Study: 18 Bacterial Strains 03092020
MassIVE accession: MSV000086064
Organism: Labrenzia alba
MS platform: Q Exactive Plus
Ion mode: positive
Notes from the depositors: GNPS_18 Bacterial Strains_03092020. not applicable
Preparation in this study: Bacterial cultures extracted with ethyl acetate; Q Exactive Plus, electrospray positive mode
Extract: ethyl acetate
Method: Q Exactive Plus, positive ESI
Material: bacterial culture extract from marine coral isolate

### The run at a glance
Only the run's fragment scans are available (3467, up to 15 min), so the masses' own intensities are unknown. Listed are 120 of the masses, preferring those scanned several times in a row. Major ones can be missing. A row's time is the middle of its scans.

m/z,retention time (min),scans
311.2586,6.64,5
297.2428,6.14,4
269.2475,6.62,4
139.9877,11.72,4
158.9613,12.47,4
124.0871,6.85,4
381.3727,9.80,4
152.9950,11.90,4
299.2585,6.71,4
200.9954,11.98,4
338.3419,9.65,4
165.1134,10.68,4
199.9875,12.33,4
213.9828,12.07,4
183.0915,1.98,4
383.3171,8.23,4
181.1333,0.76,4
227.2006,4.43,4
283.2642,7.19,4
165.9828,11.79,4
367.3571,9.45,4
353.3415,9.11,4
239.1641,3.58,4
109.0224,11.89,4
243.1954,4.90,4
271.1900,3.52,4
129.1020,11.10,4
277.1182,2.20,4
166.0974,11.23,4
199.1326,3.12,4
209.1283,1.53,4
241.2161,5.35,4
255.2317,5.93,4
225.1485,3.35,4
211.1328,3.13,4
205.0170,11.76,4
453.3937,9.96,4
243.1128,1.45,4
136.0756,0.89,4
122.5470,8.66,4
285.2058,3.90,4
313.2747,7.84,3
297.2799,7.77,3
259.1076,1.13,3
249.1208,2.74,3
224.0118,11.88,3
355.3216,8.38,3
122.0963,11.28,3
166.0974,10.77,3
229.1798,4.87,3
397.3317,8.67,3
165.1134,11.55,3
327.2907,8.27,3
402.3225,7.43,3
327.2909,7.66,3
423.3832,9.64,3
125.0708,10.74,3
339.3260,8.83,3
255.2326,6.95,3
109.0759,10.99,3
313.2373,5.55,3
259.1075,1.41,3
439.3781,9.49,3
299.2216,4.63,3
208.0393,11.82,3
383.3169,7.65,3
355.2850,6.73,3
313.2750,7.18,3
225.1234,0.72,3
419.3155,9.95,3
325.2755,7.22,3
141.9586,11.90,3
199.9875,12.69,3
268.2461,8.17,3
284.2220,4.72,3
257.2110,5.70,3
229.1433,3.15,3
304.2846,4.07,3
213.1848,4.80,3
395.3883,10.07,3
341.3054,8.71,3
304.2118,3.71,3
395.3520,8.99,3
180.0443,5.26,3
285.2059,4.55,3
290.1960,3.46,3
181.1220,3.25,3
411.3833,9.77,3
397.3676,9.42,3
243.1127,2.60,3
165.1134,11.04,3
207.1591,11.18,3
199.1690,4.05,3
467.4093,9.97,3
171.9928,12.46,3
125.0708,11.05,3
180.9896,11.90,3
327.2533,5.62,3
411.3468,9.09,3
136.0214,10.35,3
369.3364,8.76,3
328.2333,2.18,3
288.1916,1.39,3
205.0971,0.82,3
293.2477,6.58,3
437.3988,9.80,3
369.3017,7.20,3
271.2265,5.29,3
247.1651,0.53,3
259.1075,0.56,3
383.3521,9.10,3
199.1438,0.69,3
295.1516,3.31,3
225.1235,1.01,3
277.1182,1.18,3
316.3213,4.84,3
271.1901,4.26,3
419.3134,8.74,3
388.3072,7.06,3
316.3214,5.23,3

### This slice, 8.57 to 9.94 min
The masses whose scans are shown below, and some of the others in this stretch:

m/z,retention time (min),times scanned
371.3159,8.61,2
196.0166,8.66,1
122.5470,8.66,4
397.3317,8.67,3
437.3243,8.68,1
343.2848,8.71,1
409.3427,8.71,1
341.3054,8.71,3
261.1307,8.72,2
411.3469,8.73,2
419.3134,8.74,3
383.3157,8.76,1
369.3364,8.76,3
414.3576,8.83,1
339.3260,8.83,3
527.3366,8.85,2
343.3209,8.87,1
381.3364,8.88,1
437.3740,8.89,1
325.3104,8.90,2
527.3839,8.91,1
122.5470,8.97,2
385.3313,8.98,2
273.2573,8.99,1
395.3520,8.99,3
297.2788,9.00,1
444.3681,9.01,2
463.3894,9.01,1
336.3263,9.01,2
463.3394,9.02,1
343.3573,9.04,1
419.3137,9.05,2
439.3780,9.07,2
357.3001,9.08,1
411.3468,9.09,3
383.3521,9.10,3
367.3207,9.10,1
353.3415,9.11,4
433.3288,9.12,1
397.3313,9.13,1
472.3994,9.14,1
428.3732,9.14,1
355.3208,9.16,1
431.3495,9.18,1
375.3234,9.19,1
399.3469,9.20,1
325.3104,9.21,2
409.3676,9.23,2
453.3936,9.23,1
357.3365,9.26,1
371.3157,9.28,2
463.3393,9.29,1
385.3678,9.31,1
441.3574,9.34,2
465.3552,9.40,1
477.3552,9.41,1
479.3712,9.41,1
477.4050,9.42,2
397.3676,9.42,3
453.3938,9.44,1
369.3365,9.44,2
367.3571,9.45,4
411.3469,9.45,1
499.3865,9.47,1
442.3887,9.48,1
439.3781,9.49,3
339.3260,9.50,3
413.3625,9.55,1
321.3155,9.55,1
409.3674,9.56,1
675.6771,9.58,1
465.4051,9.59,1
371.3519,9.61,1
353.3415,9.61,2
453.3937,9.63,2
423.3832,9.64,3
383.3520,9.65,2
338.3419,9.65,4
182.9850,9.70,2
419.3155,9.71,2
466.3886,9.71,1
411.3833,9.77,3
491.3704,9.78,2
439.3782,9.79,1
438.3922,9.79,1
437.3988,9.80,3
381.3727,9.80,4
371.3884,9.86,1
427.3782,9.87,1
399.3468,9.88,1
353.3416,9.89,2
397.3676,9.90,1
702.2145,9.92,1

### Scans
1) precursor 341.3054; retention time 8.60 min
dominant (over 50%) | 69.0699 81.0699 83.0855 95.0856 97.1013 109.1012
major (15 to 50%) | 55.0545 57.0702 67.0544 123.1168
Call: The ion is C21H41O3+.
Assigned peaks: m/z 55.0545 C4H7+ | m/z 57.0702 C4H9+ | m/z 67.0544 C5H7+ | m/z 69.0699 C5H9+ | m/z 81.0699 C6H9+ | m/z 83.0855 C6H11+ | m/z 95.0856 C7H11+ | m/z 97.1013 C7H13+ | m/z 109.1012 C8H13+ | m/z 123.1168 C9H15+

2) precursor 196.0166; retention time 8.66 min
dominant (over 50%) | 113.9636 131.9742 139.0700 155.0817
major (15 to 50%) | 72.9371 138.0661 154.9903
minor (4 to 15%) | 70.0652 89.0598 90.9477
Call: Likely iron adduct ion: FeC6H10N3O+.

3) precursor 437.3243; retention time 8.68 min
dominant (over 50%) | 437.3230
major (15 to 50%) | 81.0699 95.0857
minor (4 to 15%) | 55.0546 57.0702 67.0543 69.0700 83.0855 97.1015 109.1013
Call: The ion is C24H46NaO5+. This ion alone may not settle the call.
Assigned peaks: m/z 55.0546 C4H7+ | m/z 57.0702 C4H9+ | m/z 67.0543 C5H7+ | m/z 69.0700 C5H9+ | m/z 81.0699 C6H9+ | m/z 83.0855 C6H11+ | m/z 95.0857 C7H11+ | m/z 97.1015 C7H13+ | m/z 109.1013 C8H13+ | m/z 437.3230 C24H46NaO5+ precursor

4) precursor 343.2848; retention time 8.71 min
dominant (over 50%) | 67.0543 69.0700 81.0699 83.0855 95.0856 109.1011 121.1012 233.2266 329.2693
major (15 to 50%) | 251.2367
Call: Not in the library, but it fragments like MG 18:1 offset by -14.0157 = -CH2. 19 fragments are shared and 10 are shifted. That gives C20H38O4 ([M+H]+). Probably one CH2 fewer (demethylated form or lower homolog); the site is not known. The scaffold is a hypothesis.
Assigned peaks: m/z 67.0543 C5H7+ | m/z 69.0700 C5H9+ | m/z 81.0699 C6H9+ | m/z 83.0855 C6H11+ | m/z 95.0856 C7H11+ | m/z 109.1011 C8H13+ | m/z 121.1012 C9H13+ | m/z 233.2266 C17H29+ | m/z 251.2367 C17H31O+ loss of C3H8O3

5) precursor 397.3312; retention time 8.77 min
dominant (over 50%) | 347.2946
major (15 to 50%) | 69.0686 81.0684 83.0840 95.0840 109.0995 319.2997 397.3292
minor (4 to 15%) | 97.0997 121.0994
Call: The ion is C24H45O4+. This ion alone may not settle the call.

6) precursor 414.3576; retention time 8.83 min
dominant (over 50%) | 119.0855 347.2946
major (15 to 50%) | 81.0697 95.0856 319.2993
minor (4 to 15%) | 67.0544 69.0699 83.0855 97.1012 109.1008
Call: The ion is C24H48NO4+.
Assigned peaks: m/z 67.0544 C5H7+ | m/z 69.0699 C5H9+ | m/z 81.0697 C6H9+ | m/z 83.0855 C6H11+ | m/z 95.0856 C7H11+ | m/z 97.1012 C7H13+ | m/z 109.1008 C8H13+ | m/z 119.0855 C9H11+ | m/z 319.2993 C22H39O+ | m/z 347.2946 C23H39O2+

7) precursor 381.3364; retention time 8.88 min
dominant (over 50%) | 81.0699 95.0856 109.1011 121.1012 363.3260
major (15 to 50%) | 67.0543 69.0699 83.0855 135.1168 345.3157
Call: The ion is C24H45O3+. Class: Fatty Acyls.
Assigned peaks: m/z 67.0543 C5H7+ | m/z 69.0699 C5H9+ | m/z 81.0699 C6H9+ | m/z 83.0855 C6H11+ | m/z 95.0856 C7H11+ | m/z 109.1011 C8H13+ | m/z 121.1012 C9H13+ | m/z 135.1168 C10H15+ | m/z 345.3157 C24H41O+ loss of 2 H2O | m/z 363.3260 C24H43O2+ loss of H2O

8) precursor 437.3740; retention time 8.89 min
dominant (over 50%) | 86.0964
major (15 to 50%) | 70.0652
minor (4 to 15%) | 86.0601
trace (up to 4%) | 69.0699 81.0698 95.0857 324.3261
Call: Ion formula probably C26H49N2O3+. Class: Carboxylic acids and derivatives.
Assigned peaks: m/z 70.0652 C4H8N+ | m/z 86.0601 C4H8NO+ | m/z 86.0964 C5H12N+

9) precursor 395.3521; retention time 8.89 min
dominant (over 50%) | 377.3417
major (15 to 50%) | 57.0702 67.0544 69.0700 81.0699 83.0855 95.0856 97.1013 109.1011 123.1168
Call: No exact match. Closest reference: FA 22:1 ([M+H]+ 339.3258), shifted by +56.0262 (+C3H4O). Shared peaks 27, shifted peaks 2. Formula C25H46O3, [M+H]+. The formula is firmer than the structure.
Assigned peaks: m/z 57.0702 C4H9+ | m/z 67.0544 C5H7+ | m/z 69.0700 C5H9+ | m/z 81.0699 C6H9+ | m/z 83.0855 C6H11+ | m/z 95.0856 C7H11+ | m/z 97.1013 C7H13+ | m/z 109.1011 C8H13+ | m/z 123.1168 C9H15+ | m/z 377.3417 C25H45O2+ loss of H2O

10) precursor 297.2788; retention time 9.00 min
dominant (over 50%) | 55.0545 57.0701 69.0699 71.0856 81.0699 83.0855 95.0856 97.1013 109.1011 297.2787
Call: A weak lead: FA 18:1 methyl ester, C19H36O2, [M+H]+.
Assigned peaks: m/z 55.0545 C4H7+ | m/z 57.0701 C4H9+ | m/z 69.0699 C5H9+ | m/z 71.0856 C5H11+ | m/z 81.0699 C6H9+ | m/z 83.0855 C6H11+ | m/z 95.0856 C7H11+ | m/z 97.1013 C7H13+ | m/z 109.1011 C8H13+ | m/z 297.2787 C19H37O2+ precursor

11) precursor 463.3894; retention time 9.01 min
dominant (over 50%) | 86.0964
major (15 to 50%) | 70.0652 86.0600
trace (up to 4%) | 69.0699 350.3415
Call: The ion is C28H51N2O3+. Class: Carboxylic acids and derivatives.
Assigned peaks: m/z 70.0652 C4H8N+ | m/z 86.0600 C4H8NO+ | m/z 86.0964 C5H12N+

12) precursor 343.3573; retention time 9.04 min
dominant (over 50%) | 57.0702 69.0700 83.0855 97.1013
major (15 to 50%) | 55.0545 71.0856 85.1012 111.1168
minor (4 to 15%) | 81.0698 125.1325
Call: C22H47O2+; most likely C22H46O2 as [M+H]+. No structure assigned. Class: Fatty Acyls.
Ranked candidates for C22H46O2 [M+H]+: 1,22-Docosanediol, OCCCCCCCCCCCCCCCCCCCCCCO 6% | docosane-1,13-diol, CCCCCCCCCC(O)CCCCCCCCCCCCO 5% | CC(O)CCCCCCCCCCCCCCCCCCCCO (in silico) 3% | CCCCCCCCCCC(O)CCCCCCCCCCCO (in silico) 3% | something else 83%
Assigned peaks: m/z 55.0545 C4H7+ | m/z 57.0702 C4H9+ | m/z 69.0700 C5H9+ | m/z 71.0856 C5H11+ | m/z 81.0698 C6H9+ | m/z 83.0855 C6H11+ | m/z 85.1012 C6H13+ | m/z 97.1013 C7H13+ | m/z 111.1168 C8H15+ | m/z 125.1325 C9H17+

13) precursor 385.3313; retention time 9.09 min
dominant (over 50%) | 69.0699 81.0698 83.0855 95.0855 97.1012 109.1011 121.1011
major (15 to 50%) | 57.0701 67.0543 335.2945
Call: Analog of Methyl 12-hydroxyoctadecanoate (CCCCCCC(O)CCCCCCCCCCC(=O)OC); mass difference +70.0419, +C4H6O. (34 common, 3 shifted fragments) So [M+H]+ of C23H44O4.
Assigned peaks: m/z 57.0701 C4H9+ | m/z 67.0543 C5H7+ | m/z 69.0699 C5H9+ | m/z 81.0698 C6H9+ | m/z 83.0855 C6H11+ | m/z 95.0855 C7H11+ | m/z 97.1012 C7H13+ | m/z 109.1011 C8H13+ | m/z 121.1011 C9H13+ | m/z 335.2945 C22H39O2+

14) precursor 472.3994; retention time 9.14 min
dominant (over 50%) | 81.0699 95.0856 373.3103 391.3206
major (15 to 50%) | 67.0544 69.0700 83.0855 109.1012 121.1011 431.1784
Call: C27H54NO5+; most likely C27H50O5 as [M+NH4]+. No structure assigned.
Assigned peaks: m/z 67.0544 C5H7+ | m/z 69.0700 C5H9+ | m/z 81.0699 C6H9+ | m/z 83.0855 C6H11+ | m/z 95.0856 C7H11+ | m/z 109.1012 C8H13+ | m/z 121.1011 C9H13+ | m/z 373.3103 C25H41O2+ | m/z 391.3206 C25H43O3+

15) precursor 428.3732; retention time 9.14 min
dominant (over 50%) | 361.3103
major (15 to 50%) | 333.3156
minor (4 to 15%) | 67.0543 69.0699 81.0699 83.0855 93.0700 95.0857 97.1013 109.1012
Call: The ion is C25H50NO4+.
Assigned peaks: m/z 67.0543 C5H7+ | m/z 69.0699 C5H9+ | m/z 81.0699 C6H9+ | m/z 83.0855 C6H11+ | m/z 93.0700 C7H9+ | m/z 95.0857 C7H11+ | m/z 97.1013 C7H13+ | m/z 109.1012 C8H13+ | m/z 333.3156 C23H41O+ | m/z 361.3103 C24H41O2+

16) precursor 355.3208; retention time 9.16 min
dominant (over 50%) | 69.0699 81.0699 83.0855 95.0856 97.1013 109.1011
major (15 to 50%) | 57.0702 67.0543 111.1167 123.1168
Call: The ion is C22H43O3+.
Assigned peaks: m/z 57.0702 C4H9+ | m/z 67.0543 C5H7+ | m/z 69.0699 C5H9+ | m/z 81.0699 C6H9+ | m/z 83.0855 C6H11+ | m/z 95.0856 C7H11+ | m/z 97.1013 C7H13+ | m/z 109.1011 C8H13+ | m/z 111.1167 C8H15+ | m/z 123.1168 C9H15+

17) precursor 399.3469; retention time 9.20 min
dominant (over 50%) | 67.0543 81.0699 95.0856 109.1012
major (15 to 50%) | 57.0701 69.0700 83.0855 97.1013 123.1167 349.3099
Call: C24H47O4+; most likely C24H46O4 as [M+H]+. No structure assigned. Class: Fatty Acyls.
Ranked candidates for C24H46O4 [M+H]+: Tetracosanedioic acid, O=C(O)CCCCCCCCCCCCCCCCCCCCCCC(=O)O 50% | something else 50%
Assigned peaks: m/z 57.0701 C4H9+ | m/z 67.0543 C5H7+ | m/z 69.0700 C5H9+ | m/z 81.0699 C6H9+ | m/z 83.0855 C6H11+ | m/z 95.0856 C7H11+ | m/z 97.1013 C7H13+ | m/z 109.1012 C8H13+ | m/z 123.1167 C9H15+ | m/z 349.3099 C23H41O2+

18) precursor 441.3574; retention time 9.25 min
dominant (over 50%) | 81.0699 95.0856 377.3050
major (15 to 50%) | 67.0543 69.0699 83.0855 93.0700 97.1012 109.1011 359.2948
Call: C26H49O5+; most likely C26H48O5 as [M+H]+. No structure assigned.
Assigned peaks: m/z 67.0543 C5H7+ | m/z 69.0699 C5H9+ | m/z 81.0699 C6H9+ | m/z 83.0855 C6H11+ | m/z 93.0700 C7H9+ | m/z 95.0856 C7H11+ | m/z 97.1012 C7H13+ | m/z 109.1011 C8H13+ | m/z 359.2948 C24H39O2+ | m/z 377.3050 C24H41O3+

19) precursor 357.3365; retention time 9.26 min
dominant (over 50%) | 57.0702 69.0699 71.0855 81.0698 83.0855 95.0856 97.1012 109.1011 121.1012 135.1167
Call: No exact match. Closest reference: Methyl 12-hydroxyoctadecanoate, CCCCCCC(O)CCCCCCCCCCC(=O)OC ([M+H]+ 315.2894), shifted by +42.0470 (+C3H6). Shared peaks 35, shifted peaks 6. So [M+H]+ of C22H44O3. Reads as C3H6 more (longer chain).
Assigned peaks: m/z 57.0702 C4H9+ | m/z 69.0699 C5H9+ | m/z 71.0855 C5H11+ | m/z 81.0698 C6H9+ | m/z 83.0855 C6H11+ | m/z 95.0856 C7H11+ | m/z 97.1012 C7H13+ | m/z 109.1011 C8H13+ | m/z 121.1012 C9H13+ | m/z 135.1167 C10H15+

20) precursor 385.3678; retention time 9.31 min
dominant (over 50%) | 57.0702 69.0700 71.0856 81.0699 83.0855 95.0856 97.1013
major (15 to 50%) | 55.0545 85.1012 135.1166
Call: C24H49O3+; most likely C24H48O3 as [M+H]+. No structure assigned. Class: Fatty Acyls.
Assigned peaks: m/z 55.0545 C4H7+ | m/z 57.0702 C4H9+ | m/z 69.0700 C5H9+ | m/z 71.0856 C5H11+ | m/z 81.0699 C6H9+ | m/z 83.0855 C6H11+ | m/z 85.1012 C6H13+ | m/z 95.0856 C7H11+ | m/z 97.1013 C7H13+ | m/z 135.1166 C10H15+

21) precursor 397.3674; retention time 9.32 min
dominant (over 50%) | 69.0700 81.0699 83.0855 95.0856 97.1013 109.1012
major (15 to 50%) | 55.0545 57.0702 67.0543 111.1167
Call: The ion is C25H49O3+.
Assigned peaks: m/z 55.0545 C4H7+ | m/z 57.0702 C4H9+ | m/z 67.0543 C5H7+ | m/z 69.0700 C5H9+ | m/z 81.0699 C6H9+ | m/z 83.0855 C6H11+ | m/z 95.0856 C7H11+ | m/z 97.1013 C7H13+ | m/z 109.1012 C8H13+ | m/z 111.1167 C8H15+

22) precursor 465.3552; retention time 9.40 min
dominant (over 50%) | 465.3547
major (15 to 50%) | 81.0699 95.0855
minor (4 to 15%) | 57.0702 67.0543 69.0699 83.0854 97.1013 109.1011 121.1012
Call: The ion is C26H50NaO5+. This ion alone may not settle the call.
Assigned peaks: m/z 57.0702 C4H9+ | m/z 67.0543 C5H7+ | m/z 69.0699 C5H9+ | m/z 81.0699 C6H9+ | m/z 83.0854 C6H11+ | m/z 95.0855 C7H11+ | m/z 97.1013 C7H13+ | m/z 109.1011 C8H13+ | m/z 121.1012 C9H13+ | m/z 465.3547 C26H50NaO5+ precursor

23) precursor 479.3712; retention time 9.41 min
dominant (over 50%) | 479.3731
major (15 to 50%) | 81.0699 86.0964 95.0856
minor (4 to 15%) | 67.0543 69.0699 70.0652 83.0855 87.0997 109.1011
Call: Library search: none. No formula scored well. Small ions: 109.1011 C8H13+, 95.0856 C7H11+, 86.0964 C5H12N+, 83.0855 C6H11+, 81.0699 C6H9+, 70.0652 C4H8N+, 69.0699 C5H9+, 67.0543 C5H7+. Possible markers: 86.0964 (leucine or isoleucine immonium), 70.0652 (proline immonium).

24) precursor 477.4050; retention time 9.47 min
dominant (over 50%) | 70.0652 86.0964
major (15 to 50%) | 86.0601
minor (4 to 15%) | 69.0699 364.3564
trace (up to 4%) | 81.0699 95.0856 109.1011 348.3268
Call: The ion is C29H53N2O3+. Class: Carboxylic acids and derivatives.
Assigned peaks: m/z 69.0699 C5H9+ | m/z 70.0652 C4H8N+ | m/z 86.0601 C4H8NO+ | m/z 86.0964 C5H12N+ | m/z 364.3564 C24H46NO+

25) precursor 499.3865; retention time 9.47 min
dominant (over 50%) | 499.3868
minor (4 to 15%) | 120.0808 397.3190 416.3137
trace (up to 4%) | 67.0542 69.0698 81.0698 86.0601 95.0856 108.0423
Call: Ion formula probably C29H52N2NaO3+.
Assigned peaks: m/z 67.0542 C5H7+ | m/z 69.0698 C5H9+ | m/z 81.0698 C6H9+ | m/z 86.0601 C4H8NO+ | m/z 95.0856 C7H11+ | m/z 108.0423 C4H7NNaO+ | m/z 120.0808 C8H10N+ | m/z 397.3190 C24H42N2NaO+ | m/z 416.3137 C24H43NNaO3+ loss of C5H9N | m/z 499.3868 C29H52N2NaO3+ precursor

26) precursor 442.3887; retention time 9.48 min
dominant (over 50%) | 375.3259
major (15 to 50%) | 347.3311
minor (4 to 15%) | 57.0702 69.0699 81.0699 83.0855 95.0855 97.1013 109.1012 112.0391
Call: The ion is C26H52NO4+.
Assigned peaks: m/z 57.0702 C4H9+ | m/z 69.0699 C5H9+ | m/z 81.0699 C6H9+ | m/z 83.0855 C6H11+ | m/z 95.0855 C7H11+ | m/z 97.1013 C7H13+ | m/z 109.1012 C8H13+ | m/z 347.3311 C24H43O+ | m/z 375.3259 C25H43O2+

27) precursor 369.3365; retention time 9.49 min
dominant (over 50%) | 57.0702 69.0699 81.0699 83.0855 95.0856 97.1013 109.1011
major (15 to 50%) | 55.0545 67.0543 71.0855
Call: The ion is C23H45O3+.
Assigned peaks: m/z 55.0545 C4H7+ | m/z 57.0702 C4H9+ | m/z 67.0543 C5H7+ | m/z 69.0699 C5H9+ | m/z 71.0855 C5H11+ | m/z 81.0699 C6H9+ | m/z 83.0855 C6H11+ | m/z 95.0856 C7H11+ | m/z 97.1013 C7H13+ | m/z 109.1011 C8H13+

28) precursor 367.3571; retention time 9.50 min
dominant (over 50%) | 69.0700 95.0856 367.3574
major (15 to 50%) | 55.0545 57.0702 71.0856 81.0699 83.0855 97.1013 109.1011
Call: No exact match. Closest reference: FA 22:1 ([M+H]+ 339.3258), shifted by +28.0313 (+C2H4). 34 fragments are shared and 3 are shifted. Formula C24H46O2, [M+H]+. Likely change: C2H4 more (chain two carbons longer, or two methyls).
Assigned peaks: m/z 55.0545 C4H7+ | m/z 57.0702 C4H9+ | m/z 69.0700 C5H9+ | m/z 71.0856 C5H11+ | m/z 81.0699 C6H9+ | m/z 83.0855 C6H11+ | m/z 95.0856 C7H11+ | m/z 97.1013 C7H13+ | m/z 109.1011 C8H13+ | m/z 367.3574 C24H47O2+ precursor

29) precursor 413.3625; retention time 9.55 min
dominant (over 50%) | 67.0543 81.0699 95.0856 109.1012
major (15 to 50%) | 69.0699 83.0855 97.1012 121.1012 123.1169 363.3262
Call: C25H49O4+; most likely C25H48O4 as [M+H]+. No structure assigned. Class: Fatty Acyls.
Assigned peaks: m/z 67.0543 C5H7+ | m/z 69.0699 C5H9+ | m/z 81.0699 C6H9+ | m/z 83.0855 C6H11+ | m/z 95.0856 C7H11+ | m/z 97.1012 C7H13+ | m/z 109.1012 C8H13+ | m/z 121.1012 C9H13+ | m/z 123.1169 C9H15+ | m/z 363.3262 C24H43O2+

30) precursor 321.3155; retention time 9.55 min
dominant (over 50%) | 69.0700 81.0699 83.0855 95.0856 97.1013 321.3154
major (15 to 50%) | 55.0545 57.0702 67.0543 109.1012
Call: The ion is C22H41O+. Class: Fatty Acyls.
Assigned peaks: m/z 55.0545 C4H7+ | m/z 57.0702 C4H9+ | m/z 67.0543 C5H7+ | m/z 69.0700 C5H9+ | m/z 81.0699 C6H9+ | m/z 83.0855 C6H11+ | m/z 95.0856 C7H11+ | m/z 97.1013 C7H13+ | m/z 109.1012 C8H13+ | m/z 321.3154 C22H41O+ precursor

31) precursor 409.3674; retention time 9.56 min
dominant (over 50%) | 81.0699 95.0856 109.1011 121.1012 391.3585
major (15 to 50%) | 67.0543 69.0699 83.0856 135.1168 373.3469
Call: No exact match. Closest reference: FA 22:1 ([M+H]+ 339.3258), shifted by +70.0419 (+C4H6O). (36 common, 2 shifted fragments) Formula C26H48O3, [M+H]+.
Assigned peaks: m/z 67.0543 C5H7+ | m/z 69.0699 C5H9+ | m/z 81.0699 C6H9+ | m/z 83.0856 C6H11+ | m/z 95.0856 C7H11+ | m/z 109.1011 C8H13+ | m/z 121.1012 C9H13+ | m/z 135.1168 C10H15+ | m/z 373.3469 C26H45O+ loss of 2 H2O | m/z 391.3585 C26H47O2+ loss of H2O

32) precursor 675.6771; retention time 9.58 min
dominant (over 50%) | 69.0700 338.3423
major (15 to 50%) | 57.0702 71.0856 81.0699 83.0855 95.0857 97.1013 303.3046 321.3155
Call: The ion is C44H87N2O2+. Class: Fatty Acyls.
Assigned peaks: m/z 57.0702 C4H9+ | m/z 69.0700 C5H9+ | m/z 71.0856 C5H11+ | m/z 81.0699 C6H9+ | m/z 83.0855 C6H11+ | m/z 95.0857 C7H11+ | m/z 97.1013 C7H13+ | m/z 303.3046 C22H39+ | m/z 321.3155 C22H41O+ | m/z 338.3423 C22H44NO+

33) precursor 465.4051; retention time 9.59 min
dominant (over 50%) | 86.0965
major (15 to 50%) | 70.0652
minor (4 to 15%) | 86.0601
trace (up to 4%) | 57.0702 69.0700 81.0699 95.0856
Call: The ion is C28H53N2O3+. Class: Carboxylic acids and derivatives.
Assigned peaks: m/z 70.0652 C4H8N+ | m/z 86.0601 C4H8NO+ | m/z 86.0965 C5H12N+

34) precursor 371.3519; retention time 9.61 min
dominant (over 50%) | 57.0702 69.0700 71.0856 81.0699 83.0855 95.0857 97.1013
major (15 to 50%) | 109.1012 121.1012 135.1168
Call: C23H47O3+; most likely C23H46O3 as [M+H]+. No structure assigned. Class: Fatty Acyls.
Ranked candidates for C23H46O3 [M+H]+: methyl 12-hydroxydocosanoate, CCCCCCCCCCC(O)CCCCCCCCCCC(=O)OC 5% | methyl 11-hydroxydocosanoate, CCCCCCCCCCCC(O)CCCCCCCCCC(=O)OC 4% | methyl 10-hydroxydocosanoate, CCCCCCCCCCCCC(O)CCCCCCCCC(=O)OC 4% | methyl 5-hydroxydocosanoate, CCCCCCCCCCCCCCCCCC(O)CCCC(=O)OC 3% | something else 84%
Assigned peaks: m/z 57.0702 C4H9+ | m/z 69.0700 C5H9+ | m/z 71.0856 C5H11+ | m/z 81.0699 C6H9+ | m/z 83.0855 C6H11+ | m/z 95.0857 C7H11+ | m/z 97.1013 C7H13+ | m/z 109.1012 C8H13+ | m/z 121.1012 C9H13+ | m/z 135.1168 C10H15+

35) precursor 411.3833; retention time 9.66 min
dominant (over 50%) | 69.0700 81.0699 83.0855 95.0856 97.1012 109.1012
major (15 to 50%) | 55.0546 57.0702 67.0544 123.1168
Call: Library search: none. No formula scored well. Small ions: 123.1168 C9H15+, 109.1012 C8H13+, 97.1012 C7H13+, 95.0856 C7H11+, 83.0855 C6H11+, 81.0699 C6H9+, 69.0700 C5H9+, 67.0544 C5H7+, 57.0702 C4H9+, 55.0546 C4H7+.

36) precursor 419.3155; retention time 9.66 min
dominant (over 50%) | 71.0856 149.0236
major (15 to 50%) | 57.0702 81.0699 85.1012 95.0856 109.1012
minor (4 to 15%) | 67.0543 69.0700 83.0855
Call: The ion is C26H43O4+. Class: Benzene and substituted derivatives.
Assigned peaks: m/z 57.0702 C4H9+ | m/z 67.0543 C5H7+ | m/z 69.0700 C5H9+ | m/z 71.0856 C5H11+ | m/z 81.0699 C6H9+ | m/z 83.0855 C6H11+ | m/z 85.1012 C6H13+ | m/z 95.0856 C7H11+ | m/z 109.1012 C8H13+ | m/z 149.0236 C8H5O3+

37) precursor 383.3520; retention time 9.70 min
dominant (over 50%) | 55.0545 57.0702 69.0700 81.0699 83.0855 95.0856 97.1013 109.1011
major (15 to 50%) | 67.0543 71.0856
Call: The ion is C24H47O3+. Class: Fatty Acyls.
Assigned peaks: m/z 55.0545 C4H7+ | m/z 57.0702 C4H9+ | m/z 67.0543 C5H7+ | m/z 69.0700 C5H9+ | m/z 71.0856 C5H11+ | m/z 81.0699 C6H9+ | m/z 83.0855 C6H11+ | m/z 95.0856 C7H11+ | m/z 97.1013 C7H13+ | m/z 109.1011 C8H13+

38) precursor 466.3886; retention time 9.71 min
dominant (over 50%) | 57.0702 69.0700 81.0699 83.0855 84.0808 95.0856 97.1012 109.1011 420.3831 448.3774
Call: C28H52NO4+; most likely C28H51NO4 as [M+H]+. No structure assigned.
Assigned peaks: m/z 57.0702 C4H9+ | m/z 69.0700 C5H9+ | m/z 81.0699 C6H9+ | m/z 83.0855 C6H11+ | m/z 84.0808 C5H10N+ | m/z 95.0856 C7H11+ | m/z 97.1012 C7H13+ | m/z 109.1011 C8H13+ | m/z 420.3831 C27H50NO2+ loss of CH2O2 | m/z 448.3774 C28H50NO3+ loss of H2O

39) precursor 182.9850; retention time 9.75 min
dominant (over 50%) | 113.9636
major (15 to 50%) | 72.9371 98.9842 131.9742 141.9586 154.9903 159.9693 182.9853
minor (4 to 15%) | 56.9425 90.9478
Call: Reads as inorganic or metal-containing ion. This scan alone may not settle the call.

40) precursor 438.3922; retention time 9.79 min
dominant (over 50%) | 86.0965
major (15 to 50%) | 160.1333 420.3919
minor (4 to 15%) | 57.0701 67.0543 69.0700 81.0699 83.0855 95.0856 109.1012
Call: A weak lead: FA 21:1 amide of leucine, C27H51NO3, [M+H]+.
Assigned peaks: m/z 57.0701 C4H9+ | m/z 67.0543 C5H7+ | m/z 69.0700 C5H9+ | m/z 81.0699 C6H9+ | m/z 83.0855 C6H11+ | m/z 86.0965 C5H12N+ | m/z 95.0856 C7H11+ | m/z 109.1012 C8H13+ | m/z 160.1333 C8H18NO2+

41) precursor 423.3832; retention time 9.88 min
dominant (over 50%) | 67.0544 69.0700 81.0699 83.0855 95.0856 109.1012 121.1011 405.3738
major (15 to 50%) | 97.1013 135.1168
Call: The ion is C27H51O3+. Class: Fatty Acyls.
Assigned peaks: m/z 67.0544 C5H7+ | m/z 69.0700 C5H9+ | m/z 81.0699 C6H9+ | m/z 83.0855 C6H11+ | m/z 95.0856 C7H11+ | m/z 97.1013 C7H13+ | m/z 109.1012 C8H13+ | m/z 121.1011 C9H13+ | m/z 135.1168 C10H15+ | m/z 405.3738 C27H49O2+ loss of H2O

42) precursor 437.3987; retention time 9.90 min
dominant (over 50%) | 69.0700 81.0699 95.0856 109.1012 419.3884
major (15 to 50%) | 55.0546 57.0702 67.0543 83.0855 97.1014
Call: The ion is C28H53O3+. Class: Fatty Acyls.
Assigned peaks: m/z 55.0546 C4H7+ | m/z 57.0702 C4H9+ | m/z 67.0543 C5H7+ | m/z 69.0700 C5H9+ | m/z 81.0699 C6H9+ | m/z 83.0855 C6H11+ | m/z 95.0856 C7H11+ | m/z 97.1014 C7H13+ | m/z 109.1012 C8H13+ | m/z 419.3884 C28H51O2+ loss of H2O

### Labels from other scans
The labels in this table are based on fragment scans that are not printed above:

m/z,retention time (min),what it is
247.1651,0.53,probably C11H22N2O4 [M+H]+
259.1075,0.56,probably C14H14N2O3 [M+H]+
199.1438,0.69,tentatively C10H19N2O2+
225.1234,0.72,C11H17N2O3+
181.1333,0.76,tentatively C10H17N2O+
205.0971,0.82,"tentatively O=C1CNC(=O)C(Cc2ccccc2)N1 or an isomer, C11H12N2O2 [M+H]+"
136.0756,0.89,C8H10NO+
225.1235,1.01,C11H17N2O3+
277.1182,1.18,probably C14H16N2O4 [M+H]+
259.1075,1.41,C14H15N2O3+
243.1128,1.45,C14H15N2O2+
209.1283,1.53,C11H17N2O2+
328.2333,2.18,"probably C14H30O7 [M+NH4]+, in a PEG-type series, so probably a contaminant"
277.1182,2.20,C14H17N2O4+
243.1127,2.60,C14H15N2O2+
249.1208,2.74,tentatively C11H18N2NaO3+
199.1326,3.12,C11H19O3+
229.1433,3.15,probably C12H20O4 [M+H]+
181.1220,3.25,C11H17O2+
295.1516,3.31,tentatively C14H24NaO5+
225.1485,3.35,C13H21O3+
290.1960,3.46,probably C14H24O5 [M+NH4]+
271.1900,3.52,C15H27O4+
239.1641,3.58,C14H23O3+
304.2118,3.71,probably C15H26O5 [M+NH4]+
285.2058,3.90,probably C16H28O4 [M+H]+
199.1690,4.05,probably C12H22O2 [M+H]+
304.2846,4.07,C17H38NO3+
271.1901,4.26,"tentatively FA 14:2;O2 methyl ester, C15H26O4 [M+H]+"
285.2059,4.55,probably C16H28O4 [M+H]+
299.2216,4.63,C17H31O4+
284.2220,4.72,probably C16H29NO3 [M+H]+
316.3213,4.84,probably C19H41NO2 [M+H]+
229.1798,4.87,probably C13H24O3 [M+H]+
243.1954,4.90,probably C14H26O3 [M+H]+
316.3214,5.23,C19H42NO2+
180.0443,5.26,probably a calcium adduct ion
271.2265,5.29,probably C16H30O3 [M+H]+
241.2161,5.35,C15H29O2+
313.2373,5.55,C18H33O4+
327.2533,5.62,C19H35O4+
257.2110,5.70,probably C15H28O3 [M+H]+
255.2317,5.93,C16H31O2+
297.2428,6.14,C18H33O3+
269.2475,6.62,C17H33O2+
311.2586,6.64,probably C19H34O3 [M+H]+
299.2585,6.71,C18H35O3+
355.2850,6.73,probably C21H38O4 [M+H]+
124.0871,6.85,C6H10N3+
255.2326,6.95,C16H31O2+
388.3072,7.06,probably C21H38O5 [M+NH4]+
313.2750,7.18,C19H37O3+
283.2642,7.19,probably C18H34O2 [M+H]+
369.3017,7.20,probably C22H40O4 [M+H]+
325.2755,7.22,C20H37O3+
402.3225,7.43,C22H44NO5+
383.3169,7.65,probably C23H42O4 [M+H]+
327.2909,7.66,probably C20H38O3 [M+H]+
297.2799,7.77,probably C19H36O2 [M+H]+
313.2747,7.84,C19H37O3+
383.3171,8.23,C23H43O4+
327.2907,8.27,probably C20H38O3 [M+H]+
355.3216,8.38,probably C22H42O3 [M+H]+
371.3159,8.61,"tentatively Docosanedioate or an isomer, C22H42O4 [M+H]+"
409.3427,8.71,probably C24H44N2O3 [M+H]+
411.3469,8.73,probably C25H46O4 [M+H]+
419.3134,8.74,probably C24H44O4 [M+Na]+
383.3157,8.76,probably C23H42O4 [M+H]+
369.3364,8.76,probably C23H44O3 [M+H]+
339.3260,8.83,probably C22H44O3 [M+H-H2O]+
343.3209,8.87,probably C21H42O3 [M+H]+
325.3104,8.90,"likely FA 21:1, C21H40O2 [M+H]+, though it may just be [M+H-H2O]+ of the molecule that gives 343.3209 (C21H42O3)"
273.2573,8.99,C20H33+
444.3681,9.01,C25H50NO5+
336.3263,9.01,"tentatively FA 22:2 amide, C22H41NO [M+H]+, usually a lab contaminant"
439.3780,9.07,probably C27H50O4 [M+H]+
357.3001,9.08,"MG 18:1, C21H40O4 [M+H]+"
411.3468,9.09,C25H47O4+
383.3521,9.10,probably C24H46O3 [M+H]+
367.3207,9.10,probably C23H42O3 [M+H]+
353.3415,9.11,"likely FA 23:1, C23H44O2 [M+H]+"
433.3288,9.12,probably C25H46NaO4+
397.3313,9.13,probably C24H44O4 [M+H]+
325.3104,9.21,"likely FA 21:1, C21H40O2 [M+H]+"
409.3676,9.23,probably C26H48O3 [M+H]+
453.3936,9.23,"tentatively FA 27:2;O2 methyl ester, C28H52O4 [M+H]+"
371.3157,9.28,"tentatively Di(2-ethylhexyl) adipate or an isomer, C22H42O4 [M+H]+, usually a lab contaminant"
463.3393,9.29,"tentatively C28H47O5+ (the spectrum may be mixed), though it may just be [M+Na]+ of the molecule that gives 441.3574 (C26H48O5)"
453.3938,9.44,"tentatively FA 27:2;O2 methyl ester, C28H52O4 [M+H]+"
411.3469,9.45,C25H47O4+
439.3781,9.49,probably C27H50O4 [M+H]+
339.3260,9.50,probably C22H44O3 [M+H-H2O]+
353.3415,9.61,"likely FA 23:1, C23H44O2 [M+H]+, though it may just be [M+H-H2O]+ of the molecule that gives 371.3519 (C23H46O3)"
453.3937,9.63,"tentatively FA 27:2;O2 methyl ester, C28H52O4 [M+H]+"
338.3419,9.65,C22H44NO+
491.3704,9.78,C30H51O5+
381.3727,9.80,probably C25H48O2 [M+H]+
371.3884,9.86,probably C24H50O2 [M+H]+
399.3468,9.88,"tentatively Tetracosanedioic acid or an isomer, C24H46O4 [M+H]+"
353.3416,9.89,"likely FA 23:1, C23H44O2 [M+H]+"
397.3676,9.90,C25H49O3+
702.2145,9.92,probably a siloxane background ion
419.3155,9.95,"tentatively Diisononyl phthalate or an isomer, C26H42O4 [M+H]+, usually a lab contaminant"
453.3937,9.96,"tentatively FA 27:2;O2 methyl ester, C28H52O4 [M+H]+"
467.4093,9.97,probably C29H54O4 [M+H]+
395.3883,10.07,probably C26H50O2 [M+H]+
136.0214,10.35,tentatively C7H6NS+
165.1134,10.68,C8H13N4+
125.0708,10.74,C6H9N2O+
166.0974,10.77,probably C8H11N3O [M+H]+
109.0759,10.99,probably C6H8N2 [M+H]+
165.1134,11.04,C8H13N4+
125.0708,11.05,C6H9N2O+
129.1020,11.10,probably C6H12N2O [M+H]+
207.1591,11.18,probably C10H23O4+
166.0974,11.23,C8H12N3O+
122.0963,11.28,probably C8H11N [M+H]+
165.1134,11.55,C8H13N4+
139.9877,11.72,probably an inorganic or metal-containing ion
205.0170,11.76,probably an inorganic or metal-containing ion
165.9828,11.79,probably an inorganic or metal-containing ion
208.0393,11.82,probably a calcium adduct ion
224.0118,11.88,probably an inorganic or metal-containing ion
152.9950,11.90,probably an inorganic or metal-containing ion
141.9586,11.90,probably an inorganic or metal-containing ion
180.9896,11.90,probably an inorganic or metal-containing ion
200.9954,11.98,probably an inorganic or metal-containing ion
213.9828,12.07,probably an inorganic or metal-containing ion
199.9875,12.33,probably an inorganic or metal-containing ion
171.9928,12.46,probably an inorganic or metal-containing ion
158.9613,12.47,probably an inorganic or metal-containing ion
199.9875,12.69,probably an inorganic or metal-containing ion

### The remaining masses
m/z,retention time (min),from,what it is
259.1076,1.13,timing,probably [M+H-H2O]+ of the molecule that gives 277.1182 (C14H16N2O4)
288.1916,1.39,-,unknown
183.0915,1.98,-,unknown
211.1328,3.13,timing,probably [M+H-H2O]+ of the molecule that gives 229.1433 (C12H20O4)
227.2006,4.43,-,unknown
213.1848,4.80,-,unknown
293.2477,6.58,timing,probably [M+H-H2O]+ of the molecule that gives 311.2586 (C19H34O3)
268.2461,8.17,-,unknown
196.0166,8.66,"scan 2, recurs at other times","probably an iron adduct ion (perhaps background, or a peak's tail)"
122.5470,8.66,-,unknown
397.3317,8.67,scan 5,probably C24H45O4+
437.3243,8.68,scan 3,probably C24H46NaO5+
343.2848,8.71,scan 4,probably C20H38O4 [M+H]+
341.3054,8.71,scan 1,C21H41O3+
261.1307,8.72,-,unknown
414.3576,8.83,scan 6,C24H48NO4+
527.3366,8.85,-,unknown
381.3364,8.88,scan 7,C24H45O3+
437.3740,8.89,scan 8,tentatively C26H49N2O3+
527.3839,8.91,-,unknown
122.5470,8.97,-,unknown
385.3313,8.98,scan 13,probably C23H44O4 [M+H]+
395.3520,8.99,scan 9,probably C25H46O3 [M+H]+
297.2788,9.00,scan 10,"tentatively FA 18:1 methyl ester, C19H36O2 [M+H]+"
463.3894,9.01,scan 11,C28H51N2O3+
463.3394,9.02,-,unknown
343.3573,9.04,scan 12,probably C22H46O2 [M+H]+
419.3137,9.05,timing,probably [M+Na]+ of the molecule that gives 397.3313 (C24H44O4)
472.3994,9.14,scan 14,probably C27H50O5 [M+NH4]+
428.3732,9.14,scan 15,C25H50NO4+
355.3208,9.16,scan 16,C22H43O3+
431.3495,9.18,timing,probably [M+Na]+ of the molecule that gives 409.3676 (C26H48O3)
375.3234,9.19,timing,probably [M+Na]+ of the molecule that gives 353.3415 (likely FA 23:1)
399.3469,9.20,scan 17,probably C24H46O4 [M+H]+
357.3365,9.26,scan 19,probably C22H44O3 [M+H]+
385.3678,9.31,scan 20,probably C24H48O3 [M+H]+
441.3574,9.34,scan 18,probably C26H48O5 [M+H]+
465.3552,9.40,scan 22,probably C26H50NaO5+
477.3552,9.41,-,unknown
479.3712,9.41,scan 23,unknown
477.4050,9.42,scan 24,C29H53N2O3+
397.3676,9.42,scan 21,C25H49O3+
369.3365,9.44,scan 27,C23H45O3+
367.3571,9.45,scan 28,probably C24H46O2 [M+H]+
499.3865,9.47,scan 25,tentatively C29H52N2NaO3+
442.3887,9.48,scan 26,C26H52NO4+
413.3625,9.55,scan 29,probably C25H48O4 [M+H]+
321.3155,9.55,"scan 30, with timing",probably [M+H-2H2O]+ of the molecule that gives 339.3260 (C22H44O3)
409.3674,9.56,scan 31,probably C26H48O3 [M+H]+
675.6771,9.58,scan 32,C44H87N2O2+
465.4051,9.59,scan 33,C28H53N2O3+
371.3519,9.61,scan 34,probably C23H46O3 [M+H]+
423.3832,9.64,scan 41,C27H51O3+
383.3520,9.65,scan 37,C24H47O3+
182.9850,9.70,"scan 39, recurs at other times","probably an inorganic or metal-containing ion (perhaps background, or a peak's tail)"
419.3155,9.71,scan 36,C26H43O4+
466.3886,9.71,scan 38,probably C28H51NO4 [M+H]+
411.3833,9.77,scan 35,unknown
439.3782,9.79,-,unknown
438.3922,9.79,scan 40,"tentatively FA 21:1 amide of leucine, C27H51NO3 [M+H]+"
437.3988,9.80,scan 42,C28H53O3+
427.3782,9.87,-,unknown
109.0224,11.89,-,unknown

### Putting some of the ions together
- At 1.18 min, 2 masses probably come from one molecule, C14H16N2O4: 277.1182 [M+H]+ and 259.1076 [M+H-H2O]+.
- At 3.15 min, 2 masses probably come from one molecule, C12H20O4: 229.1433 [M+H]+ and 211.1328 [M+H-H2O]+.
- At 6.64 min, 2 masses probably come from one molecule, C19H34O3: 311.2586 [M+H]+ and 293.2477 [M+H-H2O]+.
- At 9.11 min, 2 masses probably come from one molecule, likely FA 23:1 (C23H44O2): 353.3415 [M+H]+ and 375.3234 [M+Na]+.
- At 9.13 min, 2 masses probably come from one molecule, C24H44O4: 397.3313 [M+H]+ and 419.3137 [M+Na]+.
- At 9.23 min, 2 masses probably come from one molecule, C26H48O3: 409.3676 [M+H]+ and 431.3495 [M+Na]+.
- At 9.50 min, 2 masses probably come from one molecule, C22H44O3: 339.3260 [M+H-H2O]+ and 321.3155 [M+H-2H2O]+.